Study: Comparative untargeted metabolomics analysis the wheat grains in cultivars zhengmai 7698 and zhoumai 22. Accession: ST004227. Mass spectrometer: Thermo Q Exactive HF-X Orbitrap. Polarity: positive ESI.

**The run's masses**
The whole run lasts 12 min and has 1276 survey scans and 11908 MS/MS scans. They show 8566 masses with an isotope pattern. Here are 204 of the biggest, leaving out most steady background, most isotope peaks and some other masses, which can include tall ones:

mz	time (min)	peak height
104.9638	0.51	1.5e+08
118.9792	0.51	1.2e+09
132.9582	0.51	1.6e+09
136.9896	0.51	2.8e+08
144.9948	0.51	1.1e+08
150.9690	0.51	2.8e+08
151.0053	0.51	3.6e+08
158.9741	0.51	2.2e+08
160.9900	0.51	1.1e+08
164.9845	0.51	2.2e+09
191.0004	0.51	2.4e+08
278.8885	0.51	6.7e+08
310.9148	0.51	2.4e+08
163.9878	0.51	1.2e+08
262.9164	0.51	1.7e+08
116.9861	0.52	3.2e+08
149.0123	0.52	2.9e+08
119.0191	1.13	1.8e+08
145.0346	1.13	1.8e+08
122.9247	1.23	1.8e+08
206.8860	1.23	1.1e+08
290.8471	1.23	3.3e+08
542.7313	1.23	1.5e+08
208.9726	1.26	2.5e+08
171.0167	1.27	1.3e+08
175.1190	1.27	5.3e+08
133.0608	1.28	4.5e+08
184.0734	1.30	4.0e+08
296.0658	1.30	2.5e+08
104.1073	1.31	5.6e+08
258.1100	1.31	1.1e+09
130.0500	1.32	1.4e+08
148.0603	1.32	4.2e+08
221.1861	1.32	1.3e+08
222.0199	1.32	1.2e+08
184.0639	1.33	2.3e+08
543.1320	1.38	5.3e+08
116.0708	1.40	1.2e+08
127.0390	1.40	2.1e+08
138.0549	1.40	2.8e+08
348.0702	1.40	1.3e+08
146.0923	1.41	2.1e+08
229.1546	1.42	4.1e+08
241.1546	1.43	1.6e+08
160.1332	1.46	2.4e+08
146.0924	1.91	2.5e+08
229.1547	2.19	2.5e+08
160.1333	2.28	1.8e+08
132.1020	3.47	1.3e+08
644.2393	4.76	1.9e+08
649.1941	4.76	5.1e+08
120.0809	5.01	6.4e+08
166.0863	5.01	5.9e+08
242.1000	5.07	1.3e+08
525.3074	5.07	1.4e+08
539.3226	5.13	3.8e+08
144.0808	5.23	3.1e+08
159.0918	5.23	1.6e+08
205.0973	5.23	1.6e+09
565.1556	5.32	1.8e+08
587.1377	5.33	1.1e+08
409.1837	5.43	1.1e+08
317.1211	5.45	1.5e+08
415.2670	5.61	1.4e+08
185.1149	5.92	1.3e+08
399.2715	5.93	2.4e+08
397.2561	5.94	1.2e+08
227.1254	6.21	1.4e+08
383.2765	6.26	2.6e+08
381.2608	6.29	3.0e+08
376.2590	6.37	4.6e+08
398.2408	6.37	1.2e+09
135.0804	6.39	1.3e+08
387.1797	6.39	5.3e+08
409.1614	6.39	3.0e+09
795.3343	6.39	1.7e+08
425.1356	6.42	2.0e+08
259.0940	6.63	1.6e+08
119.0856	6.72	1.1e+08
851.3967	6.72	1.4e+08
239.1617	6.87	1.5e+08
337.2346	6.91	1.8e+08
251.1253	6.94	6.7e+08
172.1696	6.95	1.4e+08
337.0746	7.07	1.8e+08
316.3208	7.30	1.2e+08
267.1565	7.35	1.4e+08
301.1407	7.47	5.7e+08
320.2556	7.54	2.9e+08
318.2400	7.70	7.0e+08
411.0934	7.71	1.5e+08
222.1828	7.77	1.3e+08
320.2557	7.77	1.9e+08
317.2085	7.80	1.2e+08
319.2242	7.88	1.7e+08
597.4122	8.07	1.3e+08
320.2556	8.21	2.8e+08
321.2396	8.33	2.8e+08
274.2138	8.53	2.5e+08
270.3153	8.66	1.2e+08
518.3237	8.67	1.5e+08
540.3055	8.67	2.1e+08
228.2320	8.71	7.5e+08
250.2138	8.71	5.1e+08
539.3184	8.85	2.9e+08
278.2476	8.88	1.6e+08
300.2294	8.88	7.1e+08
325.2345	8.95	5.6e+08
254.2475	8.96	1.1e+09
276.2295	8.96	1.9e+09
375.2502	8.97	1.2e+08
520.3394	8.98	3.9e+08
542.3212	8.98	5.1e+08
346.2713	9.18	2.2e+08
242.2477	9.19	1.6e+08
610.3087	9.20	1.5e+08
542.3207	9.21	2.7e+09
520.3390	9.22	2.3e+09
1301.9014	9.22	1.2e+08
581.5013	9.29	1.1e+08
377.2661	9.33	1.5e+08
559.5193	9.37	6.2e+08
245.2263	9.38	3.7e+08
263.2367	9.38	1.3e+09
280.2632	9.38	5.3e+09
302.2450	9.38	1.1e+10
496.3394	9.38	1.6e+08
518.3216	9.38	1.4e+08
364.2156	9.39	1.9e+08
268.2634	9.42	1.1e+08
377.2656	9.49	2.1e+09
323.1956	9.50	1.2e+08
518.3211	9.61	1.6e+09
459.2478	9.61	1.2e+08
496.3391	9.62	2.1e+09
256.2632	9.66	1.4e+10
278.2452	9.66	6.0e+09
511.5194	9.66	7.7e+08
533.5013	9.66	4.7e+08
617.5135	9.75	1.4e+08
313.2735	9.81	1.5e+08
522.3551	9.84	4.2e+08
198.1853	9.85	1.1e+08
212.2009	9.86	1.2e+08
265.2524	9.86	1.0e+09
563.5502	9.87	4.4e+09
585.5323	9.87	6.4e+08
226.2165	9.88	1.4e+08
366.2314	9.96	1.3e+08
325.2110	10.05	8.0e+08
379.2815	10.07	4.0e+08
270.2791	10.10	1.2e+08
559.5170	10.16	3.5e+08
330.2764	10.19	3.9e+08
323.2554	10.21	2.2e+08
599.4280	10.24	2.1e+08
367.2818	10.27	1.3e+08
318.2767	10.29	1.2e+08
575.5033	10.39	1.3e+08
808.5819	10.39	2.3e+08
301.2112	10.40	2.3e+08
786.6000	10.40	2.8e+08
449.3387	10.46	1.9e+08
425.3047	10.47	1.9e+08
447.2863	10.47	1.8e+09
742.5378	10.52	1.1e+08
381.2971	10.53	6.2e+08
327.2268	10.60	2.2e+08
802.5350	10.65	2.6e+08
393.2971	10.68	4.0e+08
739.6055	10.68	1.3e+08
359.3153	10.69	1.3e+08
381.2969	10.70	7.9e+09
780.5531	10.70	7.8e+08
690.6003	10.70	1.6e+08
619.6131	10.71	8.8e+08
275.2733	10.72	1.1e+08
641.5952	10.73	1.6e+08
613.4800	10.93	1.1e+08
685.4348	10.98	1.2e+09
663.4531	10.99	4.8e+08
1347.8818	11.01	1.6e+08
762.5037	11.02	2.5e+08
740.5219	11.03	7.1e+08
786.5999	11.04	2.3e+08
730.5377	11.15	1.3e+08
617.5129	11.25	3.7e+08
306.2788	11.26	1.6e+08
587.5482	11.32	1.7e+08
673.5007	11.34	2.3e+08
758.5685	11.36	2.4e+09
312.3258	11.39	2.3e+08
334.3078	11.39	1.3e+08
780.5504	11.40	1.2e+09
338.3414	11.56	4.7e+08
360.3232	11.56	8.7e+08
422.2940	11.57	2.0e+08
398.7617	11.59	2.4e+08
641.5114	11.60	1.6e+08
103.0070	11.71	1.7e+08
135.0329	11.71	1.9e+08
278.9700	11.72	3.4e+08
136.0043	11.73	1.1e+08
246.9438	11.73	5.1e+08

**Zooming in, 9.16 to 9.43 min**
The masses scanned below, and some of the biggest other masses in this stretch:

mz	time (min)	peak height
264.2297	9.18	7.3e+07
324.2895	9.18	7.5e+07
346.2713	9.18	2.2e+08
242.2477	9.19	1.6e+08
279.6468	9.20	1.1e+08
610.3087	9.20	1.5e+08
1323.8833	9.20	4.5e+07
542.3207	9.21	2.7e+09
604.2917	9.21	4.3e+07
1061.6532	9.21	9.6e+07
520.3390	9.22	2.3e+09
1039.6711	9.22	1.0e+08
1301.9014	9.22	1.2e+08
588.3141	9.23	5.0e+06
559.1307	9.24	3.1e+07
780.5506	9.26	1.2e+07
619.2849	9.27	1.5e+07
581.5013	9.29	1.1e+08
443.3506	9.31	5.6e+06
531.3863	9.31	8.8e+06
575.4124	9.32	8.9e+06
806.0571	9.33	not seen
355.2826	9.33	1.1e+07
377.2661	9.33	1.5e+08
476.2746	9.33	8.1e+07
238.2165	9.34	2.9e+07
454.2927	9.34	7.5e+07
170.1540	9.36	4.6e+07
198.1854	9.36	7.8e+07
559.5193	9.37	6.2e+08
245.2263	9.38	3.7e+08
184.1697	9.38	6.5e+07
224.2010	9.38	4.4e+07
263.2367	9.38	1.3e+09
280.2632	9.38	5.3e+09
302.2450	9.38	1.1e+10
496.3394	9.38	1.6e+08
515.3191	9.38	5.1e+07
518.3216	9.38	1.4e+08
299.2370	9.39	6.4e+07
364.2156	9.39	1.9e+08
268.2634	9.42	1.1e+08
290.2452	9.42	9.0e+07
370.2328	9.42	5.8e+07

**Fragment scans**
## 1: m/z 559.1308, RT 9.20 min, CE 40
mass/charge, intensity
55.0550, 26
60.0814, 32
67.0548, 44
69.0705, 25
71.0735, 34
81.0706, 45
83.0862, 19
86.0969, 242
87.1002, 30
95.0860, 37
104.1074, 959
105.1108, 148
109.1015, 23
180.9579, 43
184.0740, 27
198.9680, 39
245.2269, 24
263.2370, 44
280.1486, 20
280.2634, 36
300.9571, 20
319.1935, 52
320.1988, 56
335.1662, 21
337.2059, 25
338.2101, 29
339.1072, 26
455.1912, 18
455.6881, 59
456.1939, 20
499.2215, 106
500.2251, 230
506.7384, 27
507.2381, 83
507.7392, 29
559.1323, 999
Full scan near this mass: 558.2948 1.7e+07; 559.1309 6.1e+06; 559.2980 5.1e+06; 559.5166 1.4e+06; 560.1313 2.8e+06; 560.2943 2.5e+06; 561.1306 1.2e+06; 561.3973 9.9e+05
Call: Low-mass fragments fit 104.1074 C5H14NO+, 86.0969 C5H12N+. Commonly read as 104.1074 (choline), though other structures fit. The spectrum may be mixed.

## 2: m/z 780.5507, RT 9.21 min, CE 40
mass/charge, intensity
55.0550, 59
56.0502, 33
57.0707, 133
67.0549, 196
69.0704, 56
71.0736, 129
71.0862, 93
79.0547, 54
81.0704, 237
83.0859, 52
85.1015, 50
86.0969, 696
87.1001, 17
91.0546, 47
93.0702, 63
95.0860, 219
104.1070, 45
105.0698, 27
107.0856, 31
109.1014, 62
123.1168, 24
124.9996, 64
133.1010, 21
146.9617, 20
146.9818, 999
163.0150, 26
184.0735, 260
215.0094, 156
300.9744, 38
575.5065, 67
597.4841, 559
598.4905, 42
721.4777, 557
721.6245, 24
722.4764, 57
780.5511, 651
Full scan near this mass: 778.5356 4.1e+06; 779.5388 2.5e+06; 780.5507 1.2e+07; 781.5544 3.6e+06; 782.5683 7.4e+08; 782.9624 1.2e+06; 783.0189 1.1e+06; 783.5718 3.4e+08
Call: Likely formula C42H80NO8P ([M+Na]+, ion C42H80NNaO8P+). Likely class: Glycerophospholipids.
Peaks: m/z 780.5511 precursor; m/z 722.4764 C38H70NNaO8P+ (loss of C4H10); m/z 721.4777 C39H71NaO8P+ (loss of C3H9N); m/z 575.5065 C37H67O4+; m/z 215.0094 C6H9NaO5P+; m/z 146.9818 C2H5NaO4P+; m/z 109.1014 C8H13+; m/z 104.1070 C5H14NO+; m/z 95.0860 C7H11+; m/z 93.0702 C7H9+; m/z 91.0546 C7H7+; m/z 86.0969 C5H12N+; m/z 85.1015 C6H13+; m/z 83.0859 C6H11+; m/z 81.0704 C6H9+; m/z 79.0547 C6H7+; m/z 71.0862 C5H11+; m/z 69.0704 C5H9+; m/z 67.0549 C5H7+; m/z 57.0707 C4H9+; m/z 55.0550 C4H7+

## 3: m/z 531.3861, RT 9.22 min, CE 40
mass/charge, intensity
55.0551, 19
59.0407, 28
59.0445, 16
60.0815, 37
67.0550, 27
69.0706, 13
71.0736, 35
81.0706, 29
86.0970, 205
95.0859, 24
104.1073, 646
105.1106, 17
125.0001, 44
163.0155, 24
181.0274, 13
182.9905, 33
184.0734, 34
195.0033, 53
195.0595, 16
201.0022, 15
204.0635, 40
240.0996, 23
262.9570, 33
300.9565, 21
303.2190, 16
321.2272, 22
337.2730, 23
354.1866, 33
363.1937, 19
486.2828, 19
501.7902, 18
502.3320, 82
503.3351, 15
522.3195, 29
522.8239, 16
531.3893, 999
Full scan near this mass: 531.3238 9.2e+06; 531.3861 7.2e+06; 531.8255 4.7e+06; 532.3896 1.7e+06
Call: Low-mass fragments fit 104.1073 C5H14NO+, 86.0970 C5H12N+, 60.0815 C3H10N+. Commonly read as 104.1073 (choline), though other structures fit. Candidate ion formulas, none certain: C23H56N4O7P+ 0.19. The spectrum may be mixed.

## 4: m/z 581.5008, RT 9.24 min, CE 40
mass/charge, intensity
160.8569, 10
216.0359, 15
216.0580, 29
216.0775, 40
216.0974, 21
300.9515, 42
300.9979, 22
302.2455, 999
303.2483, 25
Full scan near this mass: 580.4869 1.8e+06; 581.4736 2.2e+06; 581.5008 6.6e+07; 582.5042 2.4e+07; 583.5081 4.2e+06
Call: Ion formula probably C36H66N2NaO2+. This scan alone may not settle the call.
Peaks: m/z 302.2455 C18H33NNaO+

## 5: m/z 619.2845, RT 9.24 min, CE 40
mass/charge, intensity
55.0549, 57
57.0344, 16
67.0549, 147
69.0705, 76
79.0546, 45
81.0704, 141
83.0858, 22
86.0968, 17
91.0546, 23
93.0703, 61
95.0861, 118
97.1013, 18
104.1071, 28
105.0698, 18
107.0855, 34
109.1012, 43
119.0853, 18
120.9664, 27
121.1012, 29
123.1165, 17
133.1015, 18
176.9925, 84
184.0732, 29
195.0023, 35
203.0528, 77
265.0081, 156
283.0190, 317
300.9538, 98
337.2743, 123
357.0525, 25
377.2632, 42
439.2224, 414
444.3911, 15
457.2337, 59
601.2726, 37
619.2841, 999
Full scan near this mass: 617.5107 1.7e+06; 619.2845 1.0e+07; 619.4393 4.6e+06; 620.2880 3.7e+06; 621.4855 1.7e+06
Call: Tentatively the lipid LPI 18:2 (C27H49O12P, [M+Na]+).
Peaks: m/z 619.2841 precursor; m/z 457.2337 C21H39NaO7P+; m/z 439.2224 C21H37NaO6P+; m/z 337.2743 C21H37O3+; m/z 283.0190 C6H13NaO9P+; m/z 265.0081 C6H11NaO8P+; m/z 203.0528 C6H12NaO6+; m/z 176.9925 C3H7NaO5P+; m/z 133.1015 C10H13+; m/z 123.1165 C9H15+; m/z 121.1012 C9H13+; m/z 119.0853 C9H11+; m/z 109.1012 C8H13+; m/z 107.0855 C8H11+; m/z 105.0698 C8H9+; m/z 97.1013 C7H13+; m/z 95.0861 C7H11+; m/z 93.0703 C7H9+; m/z 91.0546 C7H7+; m/z 83.0858 C6H11+; m/z 81.0704 C6H9+; m/z 79.0546 C6H7+; m/z 69.0705 C5H9+; m/z 67.0549 C5H7+; m/z 55.0549 C4H7+

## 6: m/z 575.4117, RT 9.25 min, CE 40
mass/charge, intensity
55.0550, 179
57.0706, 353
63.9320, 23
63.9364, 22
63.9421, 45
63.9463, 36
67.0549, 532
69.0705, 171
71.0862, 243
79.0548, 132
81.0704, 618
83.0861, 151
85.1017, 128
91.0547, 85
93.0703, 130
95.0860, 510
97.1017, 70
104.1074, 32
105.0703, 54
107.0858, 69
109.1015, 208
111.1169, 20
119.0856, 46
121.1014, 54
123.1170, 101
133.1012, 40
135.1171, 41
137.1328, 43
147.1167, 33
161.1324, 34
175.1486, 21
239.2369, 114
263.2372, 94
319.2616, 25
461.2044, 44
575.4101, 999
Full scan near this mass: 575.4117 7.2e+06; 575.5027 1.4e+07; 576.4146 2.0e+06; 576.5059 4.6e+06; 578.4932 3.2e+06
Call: Low-mass fragments fit 161.1324 C12H17+, 147.1167 C11H15+, 137.1328 C10H17+, 135.1171 C10H15+, 133.1012 C10H13+, 123.1170 C9H15+, 121.1014 C9H13+, 119.0856 C9H11+, 109.1015 C8H13+, 107.0858 C8H11+, 105.0703 C8H9+, 104.1074 C5H14NO+, 97.1017 C7H13+, 95.0860 C7H11+, 93.0703 C7H9+, 91.0547 C7H7+, 85.1017 C6H13+, 83.0861 C6H11+, 81.0704 C6H9+, 79.0548 C6H7+, 71.0862 C5H11+, 69.0705 C5H9+, 67.0549 C5H7+, 57.0706 C4H9+, 55.0550 C4H7+. Candidate ion formulas, none certain: C38H55O4+ 0.19. The spectrum may be mixed.

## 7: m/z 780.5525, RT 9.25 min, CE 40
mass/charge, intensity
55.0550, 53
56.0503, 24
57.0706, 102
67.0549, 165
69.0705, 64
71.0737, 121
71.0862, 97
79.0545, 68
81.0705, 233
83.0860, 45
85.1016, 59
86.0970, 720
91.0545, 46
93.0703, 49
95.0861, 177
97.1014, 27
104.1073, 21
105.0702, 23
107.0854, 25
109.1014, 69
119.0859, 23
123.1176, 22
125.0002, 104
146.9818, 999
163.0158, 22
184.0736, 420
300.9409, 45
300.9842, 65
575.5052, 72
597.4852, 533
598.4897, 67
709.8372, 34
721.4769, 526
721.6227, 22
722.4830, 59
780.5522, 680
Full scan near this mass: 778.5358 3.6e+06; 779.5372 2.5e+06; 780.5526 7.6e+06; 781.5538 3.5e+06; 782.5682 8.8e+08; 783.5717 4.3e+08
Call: Likely formula C42H80NO8P ([M+Na]+, ion C42H80NNaO8P+). Likely class: Glycerophospholipids.
Peaks: m/z 780.5522 precursor; m/z 721.4769 C39H71NaO8P+ (loss of C3H9N); m/z 146.9818 C2H5NaO4P+; m/z 109.1014 C8H13+; m/z 95.0861 C7H11+; m/z 93.0703 C7H9+; m/z 91.0545 C7H7+; m/z 86.0970 C5H12N+; m/z 85.1016 C6H13+; m/z 83.0860 C6H11+; m/z 81.0705 C6H9+; m/z 79.0545 C6H7+; m/z 71.0862 C5H11+; m/z 69.0705 C5H9+; m/z 67.0549 C5H7+; m/z 57.0706 C4H9+; m/z 55.0550 C4H7+

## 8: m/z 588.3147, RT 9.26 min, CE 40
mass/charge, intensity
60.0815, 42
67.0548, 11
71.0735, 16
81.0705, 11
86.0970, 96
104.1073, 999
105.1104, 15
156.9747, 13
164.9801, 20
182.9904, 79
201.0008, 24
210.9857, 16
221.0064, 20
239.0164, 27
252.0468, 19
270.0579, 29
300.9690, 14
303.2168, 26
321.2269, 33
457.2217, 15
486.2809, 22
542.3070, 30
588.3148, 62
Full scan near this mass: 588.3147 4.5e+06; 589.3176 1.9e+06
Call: Low-mass fragments fit 104.1073 C5H14NO+, 86.0970 C5H12N+. Commonly read as 104.1073 (choline), though other structures fit. Candidate ion formulas, none certain: C30H47NNaO9+ 0.17.

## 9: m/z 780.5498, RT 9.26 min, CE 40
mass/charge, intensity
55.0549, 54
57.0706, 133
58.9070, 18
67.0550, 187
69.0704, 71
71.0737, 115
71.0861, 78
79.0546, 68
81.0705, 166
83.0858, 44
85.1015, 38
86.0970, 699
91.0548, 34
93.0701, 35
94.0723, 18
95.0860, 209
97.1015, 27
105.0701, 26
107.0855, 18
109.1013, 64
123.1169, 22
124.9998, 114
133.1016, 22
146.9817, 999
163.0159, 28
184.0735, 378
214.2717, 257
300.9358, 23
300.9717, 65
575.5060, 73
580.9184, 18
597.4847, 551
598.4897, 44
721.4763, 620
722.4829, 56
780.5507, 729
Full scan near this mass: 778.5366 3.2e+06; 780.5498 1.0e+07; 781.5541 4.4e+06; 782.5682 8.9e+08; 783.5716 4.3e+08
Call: Likely formula C42H80NO8P ([M+Na]+, ion C42H80NNaO8P+). Likely class: Glycerophospholipids.
Peaks: m/z 780.5507 precursor; m/z 575.5060 C37H67O4+; m/z 146.9817 C2H5NaO4P+; m/z 109.1013 C8H13+; m/z 95.0860 C7H11+; m/z 86.0970 C5H12N+; m/z 83.0858 C6H11+; m/z 81.0705 C6H9+; m/z 79.0546 C6H7+; m/z 71.0861 C5H11+; m/z 69.0704 C5H9+; m/z 67.0550 C5H7+; m/z 57.0706 C4H9+; m/z 55.0549 C4H7+

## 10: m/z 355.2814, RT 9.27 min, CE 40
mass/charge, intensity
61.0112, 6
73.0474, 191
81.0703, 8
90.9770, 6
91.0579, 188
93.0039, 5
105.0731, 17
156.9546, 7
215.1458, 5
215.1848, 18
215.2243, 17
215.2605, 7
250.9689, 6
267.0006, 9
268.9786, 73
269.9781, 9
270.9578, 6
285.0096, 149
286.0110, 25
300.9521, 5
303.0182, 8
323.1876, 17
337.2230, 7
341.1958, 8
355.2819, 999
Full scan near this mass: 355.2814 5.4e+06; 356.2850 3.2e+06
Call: Likely siloxane background ion.

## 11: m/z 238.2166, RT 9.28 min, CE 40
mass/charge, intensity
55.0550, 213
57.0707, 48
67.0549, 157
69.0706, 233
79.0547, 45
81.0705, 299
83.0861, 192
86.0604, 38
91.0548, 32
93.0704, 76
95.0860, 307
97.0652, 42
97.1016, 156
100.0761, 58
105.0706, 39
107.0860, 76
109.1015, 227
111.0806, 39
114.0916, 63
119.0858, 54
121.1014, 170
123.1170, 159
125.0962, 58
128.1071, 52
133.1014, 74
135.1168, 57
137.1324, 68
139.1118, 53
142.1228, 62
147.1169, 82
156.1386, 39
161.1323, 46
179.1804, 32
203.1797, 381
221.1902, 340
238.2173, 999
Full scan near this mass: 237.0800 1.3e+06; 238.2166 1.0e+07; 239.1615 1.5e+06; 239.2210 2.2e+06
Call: The ion is C15H28NO+.
Peaks: m/z 238.2173 precursor; m/z 221.1902 C15H25O+ (loss of NH3); m/z 203.1797 C15H23+ (loss of H2O + NH3); m/z 179.1804 C13H23+ (loss of C2H5NO); m/z 161.1323 C12H17+; m/z 156.1386 C9H18NO+ (loss of C6H10); m/z 142.1228 C8H16NO+ (loss of C7H12); m/z 139.1118 C9H15O+ (loss of C6H13N); m/z 137.1324 C10H17+; m/z 135.1168 C10H15+; m/z 128.1071 C7H14NO+; m/z 125.0962 C8H13O+; m/z 123.1170 C9H15+; m/z 121.1014 C9H13+; m/z 119.0858 C9H11+; m/z 114.0916 C6H12NO+; m/z 111.0806 C7H11O+; m/z 109.1015 C8H13+; m/z 107.0860 C8H11+; m/z 105.0706 C8H9+; m/z 100.0761 C5H10NO+; m/z 97.1016 C7H13+; m/z 97.0652 C6H9O+; m/z 95.0860 C7H11+; m/z 93.0704 C7H9+; m/z 91.0548 C7H7+; m/z 86.0604 C4H8NO+; m/z 83.0861 C6H11+; m/z 81.0705 C6H9+; m/z 79.0547 C6H7+; m/z 69.0706 C5H9+; m/z 67.0549 C5H7+; m/z 57.0707 C4H9+; m/z 55.0550 C4H7+

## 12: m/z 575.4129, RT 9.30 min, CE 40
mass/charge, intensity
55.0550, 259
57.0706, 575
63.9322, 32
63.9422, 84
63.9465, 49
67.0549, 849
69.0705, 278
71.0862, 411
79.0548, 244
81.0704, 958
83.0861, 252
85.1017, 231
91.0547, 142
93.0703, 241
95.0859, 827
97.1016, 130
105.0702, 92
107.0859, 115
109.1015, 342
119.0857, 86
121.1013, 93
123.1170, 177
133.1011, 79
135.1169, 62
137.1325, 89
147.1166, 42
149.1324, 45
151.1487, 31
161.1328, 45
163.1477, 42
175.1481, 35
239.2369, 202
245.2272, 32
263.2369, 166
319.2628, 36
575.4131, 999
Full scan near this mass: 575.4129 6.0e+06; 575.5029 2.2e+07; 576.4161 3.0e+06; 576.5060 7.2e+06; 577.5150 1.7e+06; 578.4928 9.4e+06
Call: Low-mass fragments fit 137.1325 C10H17+, 135.1169 C10H15+, 133.1011 C10H13+, 123.1170 C9H15+, 121.1013 C9H13+, 119.0857 C9H11+, 109.1015 C8H13+, 107.0859 C8H11+, 105.0702 C8H9+, 97.1016 C7H13+, 95.0859 C7H11+, 93.0703 C7H9+, 91.0547 C7H7+, 85.1017 C6H13+, 83.0861 C6H11+, 81.0704 C6H9+, 79.0548 C6H7+, 71.0862 C5H11+, 69.0705 C5H9+, 67.0549 C5H7+, 57.0706 C4H9+, 55.0550 C4H7+. Candidate ion formulas, none certain: C31H59O9+ 0.29; C35H59O4S+ 0.18. The spectrum may be mixed.

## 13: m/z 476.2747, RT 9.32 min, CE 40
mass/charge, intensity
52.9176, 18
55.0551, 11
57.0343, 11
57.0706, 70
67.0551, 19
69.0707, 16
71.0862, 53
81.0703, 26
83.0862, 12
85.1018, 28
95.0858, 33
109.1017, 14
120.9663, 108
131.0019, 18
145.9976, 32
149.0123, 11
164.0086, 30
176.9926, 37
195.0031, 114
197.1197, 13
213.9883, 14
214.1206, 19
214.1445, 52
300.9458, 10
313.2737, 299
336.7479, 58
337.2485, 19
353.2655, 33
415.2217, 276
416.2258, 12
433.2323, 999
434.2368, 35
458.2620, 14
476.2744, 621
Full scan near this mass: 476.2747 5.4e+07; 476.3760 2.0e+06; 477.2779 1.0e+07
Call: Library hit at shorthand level: LPE 16:0 | C21H44NO7P | [M+Na]+. Branching and the place of the chain on the backbone are not determined. Class: lysophosphatidylethanolamine.
Peaks: m/z 476.2744 precursor; m/z 433.2323 C19H39NaO7P+ (loss of C2H5N); m/z 415.2217 C19H37NaO6P+ (loss of C2H7NO); m/z 353.2655 C19H38NaO4+; m/z 313.2737 C19H37O3+; m/z 195.0031 C3H9NaO6P+; m/z 176.9926 C3H7NaO5P+; m/z 164.0086 C2H8NNaO4P+; m/z 145.9976 C2H6NNaO3P+; m/z 109.1017 C8H13+; m/z 95.0858 C7H11+; m/z 85.1018 C6H13+; m/z 83.0862 C6H11+; m/z 81.0703 C6H9+; m/z 71.0862 C5H11+; m/z 69.0707 C5H9+; m/z 67.0551 C5H7+; m/z 57.0706 C4H9+; m/z 57.0343 C3H5O+

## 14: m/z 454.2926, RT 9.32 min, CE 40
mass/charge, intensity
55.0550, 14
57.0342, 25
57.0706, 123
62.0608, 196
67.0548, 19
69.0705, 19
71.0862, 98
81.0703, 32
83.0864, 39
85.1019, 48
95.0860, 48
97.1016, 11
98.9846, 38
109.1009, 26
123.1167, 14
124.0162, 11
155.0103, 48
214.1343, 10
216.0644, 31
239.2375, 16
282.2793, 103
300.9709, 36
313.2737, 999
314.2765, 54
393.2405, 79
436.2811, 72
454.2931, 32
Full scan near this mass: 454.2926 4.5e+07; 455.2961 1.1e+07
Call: Elutes with scan 13, and together they fit one molecule, C21H44NO7P, as [M+Na]+ there and [M+H]+ here. [M+H]+ of LPE 16:0, C21H44NO7P (rule-based lipid annotation).
Peaks: m/z 454.2931 precursor; m/z 393.2405 C19H38O6P+ (loss of C2H7NO); m/z 313.2737 C19H37O3+; m/z 282.2793 C18H36NO+; m/z 155.0103 C3H8O5P+; m/z 95.0860 C7H11+; m/z 85.1019 C6H13+; m/z 71.0862 C5H11+; m/z 62.0608 C2H8NO+; m/z 57.0706 C4H9+

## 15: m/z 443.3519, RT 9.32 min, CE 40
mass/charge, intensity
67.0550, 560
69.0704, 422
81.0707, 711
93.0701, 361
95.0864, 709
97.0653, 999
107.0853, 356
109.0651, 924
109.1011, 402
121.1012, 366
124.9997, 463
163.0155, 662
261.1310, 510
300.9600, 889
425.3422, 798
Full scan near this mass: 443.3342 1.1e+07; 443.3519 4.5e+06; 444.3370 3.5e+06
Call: Likely formula C29H46O3 ([M+H]+, ion C29H47O3+). Likely class: Steroids and steroid derivatives. This scan alone may not settle the call. The spectrum may be mixed.
Peaks: m/z 425.3422 C29H45O2+ (loss of H2O); m/z 121.1012 C9H13+; m/z 109.1011 C8H13+; m/z 109.0651 C7H9O+; m/z 107.0853 C8H11+; m/z 97.0653 C6H9O+; m/z 95.0864 C7H11+; m/z 93.0701 C7H9+; m/z 81.0707 C6H9+; m/z 69.0704 C5H9+; m/z 67.0550 C5H7+

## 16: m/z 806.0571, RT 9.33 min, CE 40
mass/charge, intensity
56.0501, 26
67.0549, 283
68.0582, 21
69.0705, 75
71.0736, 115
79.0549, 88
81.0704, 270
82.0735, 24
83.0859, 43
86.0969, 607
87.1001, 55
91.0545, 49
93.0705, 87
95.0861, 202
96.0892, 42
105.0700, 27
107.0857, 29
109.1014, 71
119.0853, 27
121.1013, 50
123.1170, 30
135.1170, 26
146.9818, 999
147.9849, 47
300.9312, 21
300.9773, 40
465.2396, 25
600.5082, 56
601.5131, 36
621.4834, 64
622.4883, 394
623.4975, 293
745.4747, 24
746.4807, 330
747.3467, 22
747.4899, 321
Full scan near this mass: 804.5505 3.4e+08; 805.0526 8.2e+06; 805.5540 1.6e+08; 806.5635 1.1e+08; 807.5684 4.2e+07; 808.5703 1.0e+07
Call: Low-mass fragments fit 121.1013 C9H13+, 109.1014 C8H13+, 95.0861 C7H11+, 93.0705 C7H9+, 86.0969 C5H12N+, 81.0704 C6H9+, 79.0549 C6H7+, 69.0705 C5H9+, 67.0549 C5H7+. Commonly read as 86.0969 (leucine or isoleucine immonium), though other structures fit.

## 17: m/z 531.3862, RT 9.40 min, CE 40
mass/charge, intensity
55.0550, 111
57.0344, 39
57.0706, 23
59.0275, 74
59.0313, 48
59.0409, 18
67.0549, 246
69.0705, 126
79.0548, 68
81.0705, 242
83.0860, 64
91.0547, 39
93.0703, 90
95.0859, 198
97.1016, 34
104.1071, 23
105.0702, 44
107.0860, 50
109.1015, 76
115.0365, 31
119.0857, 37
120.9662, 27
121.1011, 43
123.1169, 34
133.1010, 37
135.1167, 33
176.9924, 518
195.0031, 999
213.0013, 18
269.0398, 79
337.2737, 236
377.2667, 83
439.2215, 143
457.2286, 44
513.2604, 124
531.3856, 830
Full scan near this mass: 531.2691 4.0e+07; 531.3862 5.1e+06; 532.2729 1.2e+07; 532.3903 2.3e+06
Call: Low-mass fragments fit 109.1015 C8H13+, 95.0859 C7H11+, 93.0703 C7H9+, 83.0860 C6H11+, 81.0705 C6H9+, 79.0548 C6H7+, 69.0705 C5H9+, 67.0549 C5H7+, 55.0550 C4H7+. The spectrum may be mixed.

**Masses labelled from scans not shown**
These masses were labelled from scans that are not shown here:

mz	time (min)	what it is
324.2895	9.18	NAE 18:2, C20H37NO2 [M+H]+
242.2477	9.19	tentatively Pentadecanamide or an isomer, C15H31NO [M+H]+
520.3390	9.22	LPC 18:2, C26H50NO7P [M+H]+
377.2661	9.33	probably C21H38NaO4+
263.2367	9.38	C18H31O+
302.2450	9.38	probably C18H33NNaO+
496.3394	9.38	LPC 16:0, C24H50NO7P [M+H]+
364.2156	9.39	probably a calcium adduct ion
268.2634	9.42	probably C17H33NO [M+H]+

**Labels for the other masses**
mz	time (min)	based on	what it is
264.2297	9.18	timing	probably [M+Na]+ of the molecule that gives 242.2477 (tentatively Pentadecanamide or an isomer)
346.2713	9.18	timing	probably [M+Na]+ of the molecule that gives 324.2895 (NAE 18:2)
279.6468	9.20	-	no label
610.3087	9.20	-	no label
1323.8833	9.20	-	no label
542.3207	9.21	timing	probably [M+Na]+ of the molecule that gives 520.3390 (LPC 18:2)
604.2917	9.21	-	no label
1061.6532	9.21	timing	probably [2M+Na]+ of the molecule that gives 520.3390 (LPC 18:2)
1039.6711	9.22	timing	probably [2M+H]+ of the molecule that gives 520.3390 (LPC 18:2)
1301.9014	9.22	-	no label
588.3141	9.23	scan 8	no label
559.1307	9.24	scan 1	no label
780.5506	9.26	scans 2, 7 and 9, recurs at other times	probably C42H80NO8P [M+Na]+ (perhaps background, or a peak's tail)
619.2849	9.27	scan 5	tentatively LPI 18:2, C27H49O12P [M+Na]+
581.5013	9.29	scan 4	tentatively C36H66N2NaO2+
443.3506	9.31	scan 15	probably C29H46O3 [M+H]+ (the spectrum may be mixed)
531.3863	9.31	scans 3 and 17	no label
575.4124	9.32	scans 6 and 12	no label
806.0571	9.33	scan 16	no label
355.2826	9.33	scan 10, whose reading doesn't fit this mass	no label
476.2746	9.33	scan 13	putatively LPE 16:0, C21H44NO7P [M+Na]+
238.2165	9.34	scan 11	C15H28NO+
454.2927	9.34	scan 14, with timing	probably [M+H]+ of the molecule that gives 476.2746 (putatively LPE 16:0)
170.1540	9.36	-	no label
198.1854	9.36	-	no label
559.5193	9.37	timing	probably [2M+H]+ of the molecule that gives 302.2450 (C18H33NO)
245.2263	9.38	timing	probably [M+H-H2O]+ of the molecule that gives 263.2367 (C18H30O)
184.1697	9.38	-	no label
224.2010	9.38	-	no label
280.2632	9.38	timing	probably [M+H]+ of the molecule that gives 302.2450 (C18H33NO)
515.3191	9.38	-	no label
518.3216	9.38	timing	probably [M+Na]+ of the molecule that gives 496.3394 (LPC 16:0)
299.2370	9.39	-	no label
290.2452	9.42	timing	probably [M+Na]+ of the molecule that gives 268.2634 (C17H33NO)
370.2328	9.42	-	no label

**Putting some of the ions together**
- At 9.18 min, 2 masses probably come from one molecule, NAE 18:2 (C20H37NO2): 324.2895 [M+H]+ and 346.2713 [M+Na]+.
- At 9.19 min, 2 masses probably come from one molecule, tentatively Pentadecanamide or an isomer (C15H31NO): 242.2477 [M+H]+ and 264.2297 [M+Na]+.
- At 9.22 min, 4 masses probably come from one molecule, LPC 18:2 (C26H50NO7P): 520.3390 [M+H]+, 542.3207 [M+Na]+, 1039.6711 [2M+H]+ and 1061.6532 [2M+Na]+.
- At 9.33 min, 2 masses probably come from one molecule, putatively LPE 16:0 (C21H44NO7P): 476.2746 [M+Na]+ and 454.2927 [M+H]+.
- At 9.38 min, 2 masses probably come from one molecule, LPC 16:0 (C24H50NO7P): 496.3394 [M+H]+ and 518.3216 [M+Na]+.
- At 9.38 min, 3 masses probably come from one molecule, C18H33NO: 302.2450 [M+Na]+, 280.2632 [M+H]+ and 559.5193 [2M+H]+.
- At 9.38 min, 2 masses probably come from one molecule, C18H30O: 263.2367 [M+H]+ and 245.2263 [M+H-H2O]+.
- At 9.42 min, 2 masses probably come from one molecule, C17H33NO: 268.2634 [M+H]+ and 290.2452 [M+Na]+.